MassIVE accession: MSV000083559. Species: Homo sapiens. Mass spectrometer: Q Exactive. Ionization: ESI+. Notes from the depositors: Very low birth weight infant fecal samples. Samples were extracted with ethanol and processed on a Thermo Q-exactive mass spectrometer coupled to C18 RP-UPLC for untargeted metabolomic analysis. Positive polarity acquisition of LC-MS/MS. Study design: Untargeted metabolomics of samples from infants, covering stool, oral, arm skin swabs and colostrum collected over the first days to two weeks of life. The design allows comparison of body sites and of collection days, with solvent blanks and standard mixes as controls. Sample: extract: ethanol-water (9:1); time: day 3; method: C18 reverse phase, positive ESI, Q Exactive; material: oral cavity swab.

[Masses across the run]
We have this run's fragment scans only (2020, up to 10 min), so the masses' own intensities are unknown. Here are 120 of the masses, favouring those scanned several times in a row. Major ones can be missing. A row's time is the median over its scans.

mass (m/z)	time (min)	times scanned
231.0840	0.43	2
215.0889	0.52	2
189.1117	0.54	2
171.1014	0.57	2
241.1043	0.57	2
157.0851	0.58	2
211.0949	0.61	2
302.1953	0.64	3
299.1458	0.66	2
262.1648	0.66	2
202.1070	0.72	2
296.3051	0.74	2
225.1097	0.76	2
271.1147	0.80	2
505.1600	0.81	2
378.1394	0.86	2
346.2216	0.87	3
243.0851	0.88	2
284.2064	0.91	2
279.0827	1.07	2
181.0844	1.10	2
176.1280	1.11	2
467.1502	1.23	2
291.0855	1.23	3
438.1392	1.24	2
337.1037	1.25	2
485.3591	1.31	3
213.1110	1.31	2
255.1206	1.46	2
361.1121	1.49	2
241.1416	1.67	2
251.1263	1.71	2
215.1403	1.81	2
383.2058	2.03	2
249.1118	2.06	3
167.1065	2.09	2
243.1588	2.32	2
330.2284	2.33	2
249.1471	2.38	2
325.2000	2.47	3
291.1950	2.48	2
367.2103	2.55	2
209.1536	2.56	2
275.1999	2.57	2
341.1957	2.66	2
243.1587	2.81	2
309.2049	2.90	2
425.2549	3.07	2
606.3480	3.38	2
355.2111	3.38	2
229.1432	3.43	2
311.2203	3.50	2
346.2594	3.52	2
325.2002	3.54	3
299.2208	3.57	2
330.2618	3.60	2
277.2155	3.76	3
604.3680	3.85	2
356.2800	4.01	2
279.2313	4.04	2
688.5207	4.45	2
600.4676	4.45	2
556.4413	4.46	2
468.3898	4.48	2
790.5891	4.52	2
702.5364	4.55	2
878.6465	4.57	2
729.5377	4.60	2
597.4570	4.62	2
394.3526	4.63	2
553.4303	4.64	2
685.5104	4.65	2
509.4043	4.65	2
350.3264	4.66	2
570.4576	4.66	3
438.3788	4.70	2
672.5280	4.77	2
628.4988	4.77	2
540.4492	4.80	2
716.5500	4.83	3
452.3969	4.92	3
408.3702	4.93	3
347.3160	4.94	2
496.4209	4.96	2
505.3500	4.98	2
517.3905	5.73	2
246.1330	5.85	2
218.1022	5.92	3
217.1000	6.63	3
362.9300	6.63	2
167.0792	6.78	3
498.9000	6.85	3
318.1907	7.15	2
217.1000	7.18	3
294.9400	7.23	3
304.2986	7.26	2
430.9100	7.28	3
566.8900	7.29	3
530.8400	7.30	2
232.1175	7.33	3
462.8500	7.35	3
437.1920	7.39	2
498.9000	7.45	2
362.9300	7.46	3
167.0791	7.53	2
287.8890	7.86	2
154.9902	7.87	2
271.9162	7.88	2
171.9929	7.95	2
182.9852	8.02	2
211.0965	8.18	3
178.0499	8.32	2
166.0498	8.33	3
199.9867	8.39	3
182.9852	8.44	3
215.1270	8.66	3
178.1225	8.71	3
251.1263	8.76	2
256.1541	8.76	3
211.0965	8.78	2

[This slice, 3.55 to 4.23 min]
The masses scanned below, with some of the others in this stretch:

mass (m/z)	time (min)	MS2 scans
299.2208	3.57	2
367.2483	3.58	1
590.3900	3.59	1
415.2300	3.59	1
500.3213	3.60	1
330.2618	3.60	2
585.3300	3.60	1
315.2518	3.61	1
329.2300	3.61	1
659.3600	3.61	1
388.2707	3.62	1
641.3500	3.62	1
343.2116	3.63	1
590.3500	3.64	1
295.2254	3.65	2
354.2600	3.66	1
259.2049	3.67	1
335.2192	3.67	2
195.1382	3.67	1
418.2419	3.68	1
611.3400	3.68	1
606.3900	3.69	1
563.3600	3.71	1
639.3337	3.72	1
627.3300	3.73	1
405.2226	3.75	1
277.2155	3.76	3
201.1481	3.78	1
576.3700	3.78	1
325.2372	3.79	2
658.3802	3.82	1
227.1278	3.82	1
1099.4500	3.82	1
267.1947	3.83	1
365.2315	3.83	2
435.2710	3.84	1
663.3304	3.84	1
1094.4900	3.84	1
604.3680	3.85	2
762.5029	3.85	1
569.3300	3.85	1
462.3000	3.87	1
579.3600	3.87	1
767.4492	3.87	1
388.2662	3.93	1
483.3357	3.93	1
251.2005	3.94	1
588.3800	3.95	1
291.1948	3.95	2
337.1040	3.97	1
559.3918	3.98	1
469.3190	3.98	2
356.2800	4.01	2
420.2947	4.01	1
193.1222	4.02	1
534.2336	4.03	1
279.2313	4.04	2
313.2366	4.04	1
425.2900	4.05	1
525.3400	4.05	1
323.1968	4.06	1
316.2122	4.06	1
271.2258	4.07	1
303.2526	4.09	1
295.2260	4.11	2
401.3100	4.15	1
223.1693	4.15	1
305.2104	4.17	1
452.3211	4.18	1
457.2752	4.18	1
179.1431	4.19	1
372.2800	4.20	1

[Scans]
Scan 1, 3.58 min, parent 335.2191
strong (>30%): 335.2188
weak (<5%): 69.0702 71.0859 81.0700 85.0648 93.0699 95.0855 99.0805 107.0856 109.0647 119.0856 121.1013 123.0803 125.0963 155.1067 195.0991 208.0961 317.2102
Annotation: Precursor loses H2O to 317.2102. Likely formula C18H32O4 ([M+Na]+, ion C18H32NaO4+). This scan alone may not settle the call.

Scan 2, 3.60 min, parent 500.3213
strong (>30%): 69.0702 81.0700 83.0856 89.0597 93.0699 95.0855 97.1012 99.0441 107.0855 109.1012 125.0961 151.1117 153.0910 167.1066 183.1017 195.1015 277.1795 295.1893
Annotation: Likely formula C26H42O8 ([M+NH4]+, ion C26H46NO8+).

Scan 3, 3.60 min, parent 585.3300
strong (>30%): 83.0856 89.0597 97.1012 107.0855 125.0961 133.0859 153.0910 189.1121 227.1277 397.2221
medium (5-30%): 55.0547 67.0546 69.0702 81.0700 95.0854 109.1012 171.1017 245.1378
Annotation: Fragments: 227.1277 C12H19O4+, 189.1121 C9H17O4+, 97.1012 C7H13+. Best ion formula, uncertain: C30H49O11+.

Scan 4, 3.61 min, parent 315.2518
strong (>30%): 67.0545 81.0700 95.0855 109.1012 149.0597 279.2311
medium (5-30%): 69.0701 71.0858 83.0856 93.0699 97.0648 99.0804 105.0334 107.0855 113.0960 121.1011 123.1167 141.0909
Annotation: Precursor loses 2 H2O to 279.2311. Likely formula C18H34O4 ([M+H]+, ion C18H35O4+). Likely class: Fatty Acyls.

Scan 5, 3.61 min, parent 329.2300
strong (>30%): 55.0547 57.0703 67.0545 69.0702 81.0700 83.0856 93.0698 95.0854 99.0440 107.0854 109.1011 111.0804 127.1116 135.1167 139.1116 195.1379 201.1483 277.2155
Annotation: Fragments: 95.0854 C7H11+, 93.0698 C7H9+, 83.0856 C6H11+, 81.0700 C6H9+, 67.0545 C5H7+, 57.0703 C4H9+. Best ion formula, uncertain: C18H33O5+.

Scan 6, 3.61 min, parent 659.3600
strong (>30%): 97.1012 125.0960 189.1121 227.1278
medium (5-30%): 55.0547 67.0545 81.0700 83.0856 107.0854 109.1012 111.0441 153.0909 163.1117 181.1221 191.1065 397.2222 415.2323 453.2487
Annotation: Low-mass fragments fit 109.1012 C8H13+, 107.0854 C8H11+, 97.1012 C7H13+, 83.0856 C6H11+, 67.0545 C5H7+. Ranked ion formulas (unconfirmed): C33H55O13+, score 0.09. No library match.

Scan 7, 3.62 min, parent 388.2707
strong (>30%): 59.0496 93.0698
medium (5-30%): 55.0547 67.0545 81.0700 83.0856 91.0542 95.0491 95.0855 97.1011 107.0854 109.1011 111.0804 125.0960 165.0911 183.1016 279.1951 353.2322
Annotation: Likely formula C20H34O6 ([M+NH4]+, ion C20H38NO6+).

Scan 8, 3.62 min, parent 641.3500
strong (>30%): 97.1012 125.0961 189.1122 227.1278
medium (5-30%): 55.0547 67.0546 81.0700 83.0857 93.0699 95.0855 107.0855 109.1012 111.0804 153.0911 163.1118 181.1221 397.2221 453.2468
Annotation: Low-mass fragments fit 107.0855 C8H11+, 97.1012 C7H13+, 93.0699 C7H9+, 81.0700 C6H9+, 67.0546 C5H7+. Ranked ion formulas (unconfirmed): C33H53O12+, score 0.19. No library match.

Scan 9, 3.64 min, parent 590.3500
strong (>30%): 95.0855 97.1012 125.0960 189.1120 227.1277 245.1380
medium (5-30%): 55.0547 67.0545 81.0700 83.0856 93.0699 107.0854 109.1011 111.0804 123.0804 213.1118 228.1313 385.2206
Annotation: Low-mass fragments fit 107.0854 C8H11+, 97.1012 C7H13+, 95.0855 C7H11+, 83.0856 C6H11+, 81.0700 C6H9+. No confident formula. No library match.

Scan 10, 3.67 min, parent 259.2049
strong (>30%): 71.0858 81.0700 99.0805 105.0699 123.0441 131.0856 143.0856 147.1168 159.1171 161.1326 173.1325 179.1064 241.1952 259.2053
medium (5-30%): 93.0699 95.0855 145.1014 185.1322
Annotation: Composition C18H27O+; not identified further.

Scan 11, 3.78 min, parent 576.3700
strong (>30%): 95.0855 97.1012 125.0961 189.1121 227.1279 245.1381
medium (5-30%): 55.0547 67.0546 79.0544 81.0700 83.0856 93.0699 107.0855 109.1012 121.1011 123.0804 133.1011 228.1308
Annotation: Likely formula C29H50O10 ([M+NH4]+, ion C29H54NO10+).

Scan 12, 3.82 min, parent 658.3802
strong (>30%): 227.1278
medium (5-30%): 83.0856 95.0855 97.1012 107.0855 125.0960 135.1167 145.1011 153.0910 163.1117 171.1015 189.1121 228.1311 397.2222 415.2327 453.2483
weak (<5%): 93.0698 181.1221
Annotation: Likely formula C33H52O12 ([M+NH4]+, ion C33H56NO12+). This scan alone may not settle the call.

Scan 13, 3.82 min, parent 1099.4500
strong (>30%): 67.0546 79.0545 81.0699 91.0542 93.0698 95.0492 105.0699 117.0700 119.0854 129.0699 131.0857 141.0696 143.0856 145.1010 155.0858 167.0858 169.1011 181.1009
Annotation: Low-mass fragments fit 131.0857 C10H11+, 129.0699 C10H9+, 117.0700 C9H9+, 105.0699 C8H9+, 91.0542 C7H7+. Often a marker: 91.0542 (benzyl or tropylium); isomers are possible. No confident formula. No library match.

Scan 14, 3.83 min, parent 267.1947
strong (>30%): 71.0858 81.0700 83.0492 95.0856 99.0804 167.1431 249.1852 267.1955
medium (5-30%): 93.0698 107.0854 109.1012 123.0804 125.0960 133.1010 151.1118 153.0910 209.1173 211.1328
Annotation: Precursor loses H2O to 249.1852, C4H8 to 211.1328. Tentatively the lipid FA 16:3;O (C16H26O3, [M+H]+).

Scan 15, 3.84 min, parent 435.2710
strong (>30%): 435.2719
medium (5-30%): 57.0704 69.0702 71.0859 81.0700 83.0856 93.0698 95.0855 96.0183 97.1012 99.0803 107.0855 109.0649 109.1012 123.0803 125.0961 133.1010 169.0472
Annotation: Likely formula C23H40O6 ([M+Na]+, ion C23H40NaO6+). This ion alone may not settle the call.

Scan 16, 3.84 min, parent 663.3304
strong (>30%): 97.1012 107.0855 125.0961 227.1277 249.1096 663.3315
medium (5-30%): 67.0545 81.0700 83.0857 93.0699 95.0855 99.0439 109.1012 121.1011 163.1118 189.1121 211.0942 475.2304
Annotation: Appears at about the same time as scan 12, and together they fit one molecule, C33H52O12, as [M+NH4]+ there and [M+Na]+ here. The ion is then C33H52NaO12+.

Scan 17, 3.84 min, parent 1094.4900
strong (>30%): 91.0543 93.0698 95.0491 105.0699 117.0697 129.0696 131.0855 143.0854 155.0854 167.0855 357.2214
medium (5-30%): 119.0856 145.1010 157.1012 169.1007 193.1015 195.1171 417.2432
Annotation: Low-mass fragments fit 143.0854 C11H11+, 131.0855 C10H11+, 117.0697 C9H9+, 105.0699 C8H9+, 91.0543 C7H7+. Often a marker: 91.0543 (benzyl or tropylium); isomers are possible. No confident formula. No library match.

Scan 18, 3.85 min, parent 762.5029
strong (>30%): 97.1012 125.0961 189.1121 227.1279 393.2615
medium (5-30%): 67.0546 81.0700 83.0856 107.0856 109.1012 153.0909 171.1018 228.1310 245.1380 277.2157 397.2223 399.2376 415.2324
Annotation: Assigned product ions: 393.2615 C23H37O5+, 227.1279 C12H19O4+. Likely formula C39H68O13 ([M+NH4]+, ion C39H72NO13+).

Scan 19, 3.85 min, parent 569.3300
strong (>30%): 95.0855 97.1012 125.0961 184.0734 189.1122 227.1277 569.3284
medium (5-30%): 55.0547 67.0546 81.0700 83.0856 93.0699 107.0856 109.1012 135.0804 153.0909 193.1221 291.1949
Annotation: Low-mass fragments fit 109.1012 C8H13+, 107.0856 C8H11+, 97.1012 C7H13+, 95.0855 C7H11+, 81.0700 C6H9+. No confident formula. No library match.

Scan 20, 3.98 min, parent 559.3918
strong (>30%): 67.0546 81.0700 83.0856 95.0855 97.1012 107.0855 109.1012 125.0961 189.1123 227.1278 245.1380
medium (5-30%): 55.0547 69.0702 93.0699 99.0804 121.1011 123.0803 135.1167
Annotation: Low-mass fragments fit 109.1012 C8H13+, 107.0855 C8H11+, 97.1012 C7H13+, 95.0855 C7H11+, 81.0700 C6H9+. No confident formula. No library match.

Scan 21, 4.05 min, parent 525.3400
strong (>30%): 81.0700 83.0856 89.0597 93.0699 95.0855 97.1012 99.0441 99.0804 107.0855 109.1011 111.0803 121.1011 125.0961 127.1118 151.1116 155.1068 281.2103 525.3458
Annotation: Fragments: 109.1011 C8H13+, 107.0855 C8H11+, 97.1012 C7H13+, 95.0855 C7H11+, 93.0699 C7H9+, 81.0700 C6H9+. Formula C29H48O8 ([M+H]+), rings plus double bonds: 6. No structure assigned.

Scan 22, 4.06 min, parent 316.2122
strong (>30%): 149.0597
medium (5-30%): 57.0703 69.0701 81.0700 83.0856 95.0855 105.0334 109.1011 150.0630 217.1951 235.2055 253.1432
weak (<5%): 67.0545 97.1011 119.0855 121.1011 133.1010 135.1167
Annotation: Assigned product ions: 149.0597 C9H9O2+, 105.0334 C7H5O+, 57.0703 C4H9+. Best ion formula, uncertain: C16H30NO5+.

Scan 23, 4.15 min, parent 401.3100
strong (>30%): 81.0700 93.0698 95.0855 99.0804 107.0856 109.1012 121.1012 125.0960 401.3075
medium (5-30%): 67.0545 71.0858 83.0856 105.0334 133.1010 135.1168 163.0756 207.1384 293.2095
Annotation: Low-mass fragments fit 109.1012 C8H13+, 107.0856 C8H11+, 95.0855 C7H11+, 93.0698 C7H9+, 81.0700 C6H9+. Ranked ion formulas (unconfirmed): C20H41N4O4+, score 0.09. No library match.

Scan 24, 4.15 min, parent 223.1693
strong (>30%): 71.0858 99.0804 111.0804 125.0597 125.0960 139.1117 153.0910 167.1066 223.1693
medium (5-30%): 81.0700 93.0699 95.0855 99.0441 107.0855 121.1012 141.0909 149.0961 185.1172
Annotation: Peaks explained: 167.1066 C10H15O2+, 125.0597 C7H9O2+, 71.0858 C5H11+. Composition C14H23O2+; not identified further.

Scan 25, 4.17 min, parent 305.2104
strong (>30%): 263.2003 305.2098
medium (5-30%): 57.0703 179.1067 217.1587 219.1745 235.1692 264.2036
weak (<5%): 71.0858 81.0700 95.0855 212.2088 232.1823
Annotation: Composition C19H29O3+; not identified further.
Ranked candidates for C19H30O4 [M+H-H2O]+: CCOC(=O)CC(O)c1cc(C(C)(C)C)c(O)c(C(C)(C)C)c1 (in silico), p=13%; other, p=87%

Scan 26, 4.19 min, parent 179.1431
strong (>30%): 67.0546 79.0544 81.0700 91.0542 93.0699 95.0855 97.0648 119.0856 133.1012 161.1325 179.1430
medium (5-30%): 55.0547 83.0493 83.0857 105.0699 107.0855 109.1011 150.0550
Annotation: Peaks explained: 119.0856 C9H11+, 95.0855 C7H11+, 81.0700 C6H9+, 67.0546 C5H7+. Composition C12H19O+; not identified further.

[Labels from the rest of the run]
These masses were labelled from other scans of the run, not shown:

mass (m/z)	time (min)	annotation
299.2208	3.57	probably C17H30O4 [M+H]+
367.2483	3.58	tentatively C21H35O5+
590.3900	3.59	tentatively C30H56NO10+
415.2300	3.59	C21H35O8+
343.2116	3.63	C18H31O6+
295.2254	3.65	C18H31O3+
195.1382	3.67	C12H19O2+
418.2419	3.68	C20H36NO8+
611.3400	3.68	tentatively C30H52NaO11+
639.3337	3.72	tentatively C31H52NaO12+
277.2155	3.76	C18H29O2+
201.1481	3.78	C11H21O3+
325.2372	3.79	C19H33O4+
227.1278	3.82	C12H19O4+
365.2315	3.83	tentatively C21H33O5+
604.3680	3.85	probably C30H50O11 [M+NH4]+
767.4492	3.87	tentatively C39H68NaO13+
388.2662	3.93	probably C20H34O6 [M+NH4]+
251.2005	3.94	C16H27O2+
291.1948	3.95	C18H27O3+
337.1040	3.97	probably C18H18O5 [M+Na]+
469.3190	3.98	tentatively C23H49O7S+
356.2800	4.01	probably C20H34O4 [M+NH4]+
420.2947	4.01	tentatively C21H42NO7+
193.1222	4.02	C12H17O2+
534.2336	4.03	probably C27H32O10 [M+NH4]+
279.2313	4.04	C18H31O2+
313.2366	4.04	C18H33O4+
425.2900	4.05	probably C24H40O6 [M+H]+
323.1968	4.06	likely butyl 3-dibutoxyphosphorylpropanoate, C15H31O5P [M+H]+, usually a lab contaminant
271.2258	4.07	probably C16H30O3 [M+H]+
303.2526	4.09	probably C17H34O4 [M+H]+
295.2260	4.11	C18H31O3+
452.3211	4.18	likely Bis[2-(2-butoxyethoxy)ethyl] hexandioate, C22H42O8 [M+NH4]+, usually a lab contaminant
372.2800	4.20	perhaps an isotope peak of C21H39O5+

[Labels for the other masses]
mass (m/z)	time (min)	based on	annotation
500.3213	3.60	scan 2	probably C26H42O8 [M+NH4]+
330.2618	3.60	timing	probably [M+NH4]+ of the molecule that gives 335.2192 (C18H32O4)
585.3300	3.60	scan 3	tentatively C30H49O11+
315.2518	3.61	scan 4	probably C18H34O4 [M+H]+
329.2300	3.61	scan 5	tentatively C18H33O5+
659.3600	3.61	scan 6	unassigned
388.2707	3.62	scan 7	probably C20H34O6 [M+NH4]+
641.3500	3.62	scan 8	unassigned
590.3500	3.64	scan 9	unassigned
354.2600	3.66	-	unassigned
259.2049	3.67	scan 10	C18H27O+
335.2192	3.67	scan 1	probably C18H32O4 [M+Na]+
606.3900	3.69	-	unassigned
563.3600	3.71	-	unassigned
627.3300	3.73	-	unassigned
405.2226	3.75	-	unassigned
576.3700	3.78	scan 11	probably C29H50O10 [M+NH4]+
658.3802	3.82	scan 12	probably C33H52O12 [M+NH4]+
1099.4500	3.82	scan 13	unassigned
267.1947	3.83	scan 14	tentatively FA 16:3;O, C16H26O3 [M+H]+
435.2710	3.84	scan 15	probably C23H40O6 [M+Na]+
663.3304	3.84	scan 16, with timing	probably [M+Na]+ of the molecule that gives 658.3802 (C33H52O12)
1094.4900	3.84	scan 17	unassigned
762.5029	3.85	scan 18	probably C39H68O13 [M+NH4]+
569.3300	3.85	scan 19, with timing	probably [M+H-H2O]+ of the molecule that gives 604.3680 (C30H50O11)
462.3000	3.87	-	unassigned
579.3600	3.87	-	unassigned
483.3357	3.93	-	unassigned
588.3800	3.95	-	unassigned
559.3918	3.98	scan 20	unassigned
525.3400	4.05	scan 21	probably C29H48O8 [M+H]+
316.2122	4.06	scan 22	tentatively C16H30NO5+
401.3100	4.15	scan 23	unassigned
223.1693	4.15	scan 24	C14H23O2+
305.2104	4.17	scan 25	C19H29O3+
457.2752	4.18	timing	probably [M+Na]+ of the molecule that gives 452.3211 (likely Bis[2-(2-butoxyethoxy)ethyl] hexandioate), usually a lab contaminant
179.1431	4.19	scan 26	C12H19O+

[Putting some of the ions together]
- At 3.67 min, 2 masses probably come from one molecule, C18H32O4: 335.2192 [M+Na]+ and 330.2618 [M+NH4]+.
- At 3.82 min, 2 masses probably come from one molecule, C33H52O12: 658.3802 [M+NH4]+ and 663.3304 [M+Na]+.
- At 3.85 min, 2 masses probably come from one molecule, C30H50O11: 604.3680 [M+NH4]+ and 569.3300 [M+H-H2O]+.
- At 4.18 min, 2 masses probably come from one molecule, likely Bis[2-(2-butoxyethoxy)ethyl] hexandioate (C22H42O8), usually a lab contaminant: 452.3211 [M+NH4]+ and 457.2752 [M+Na]+.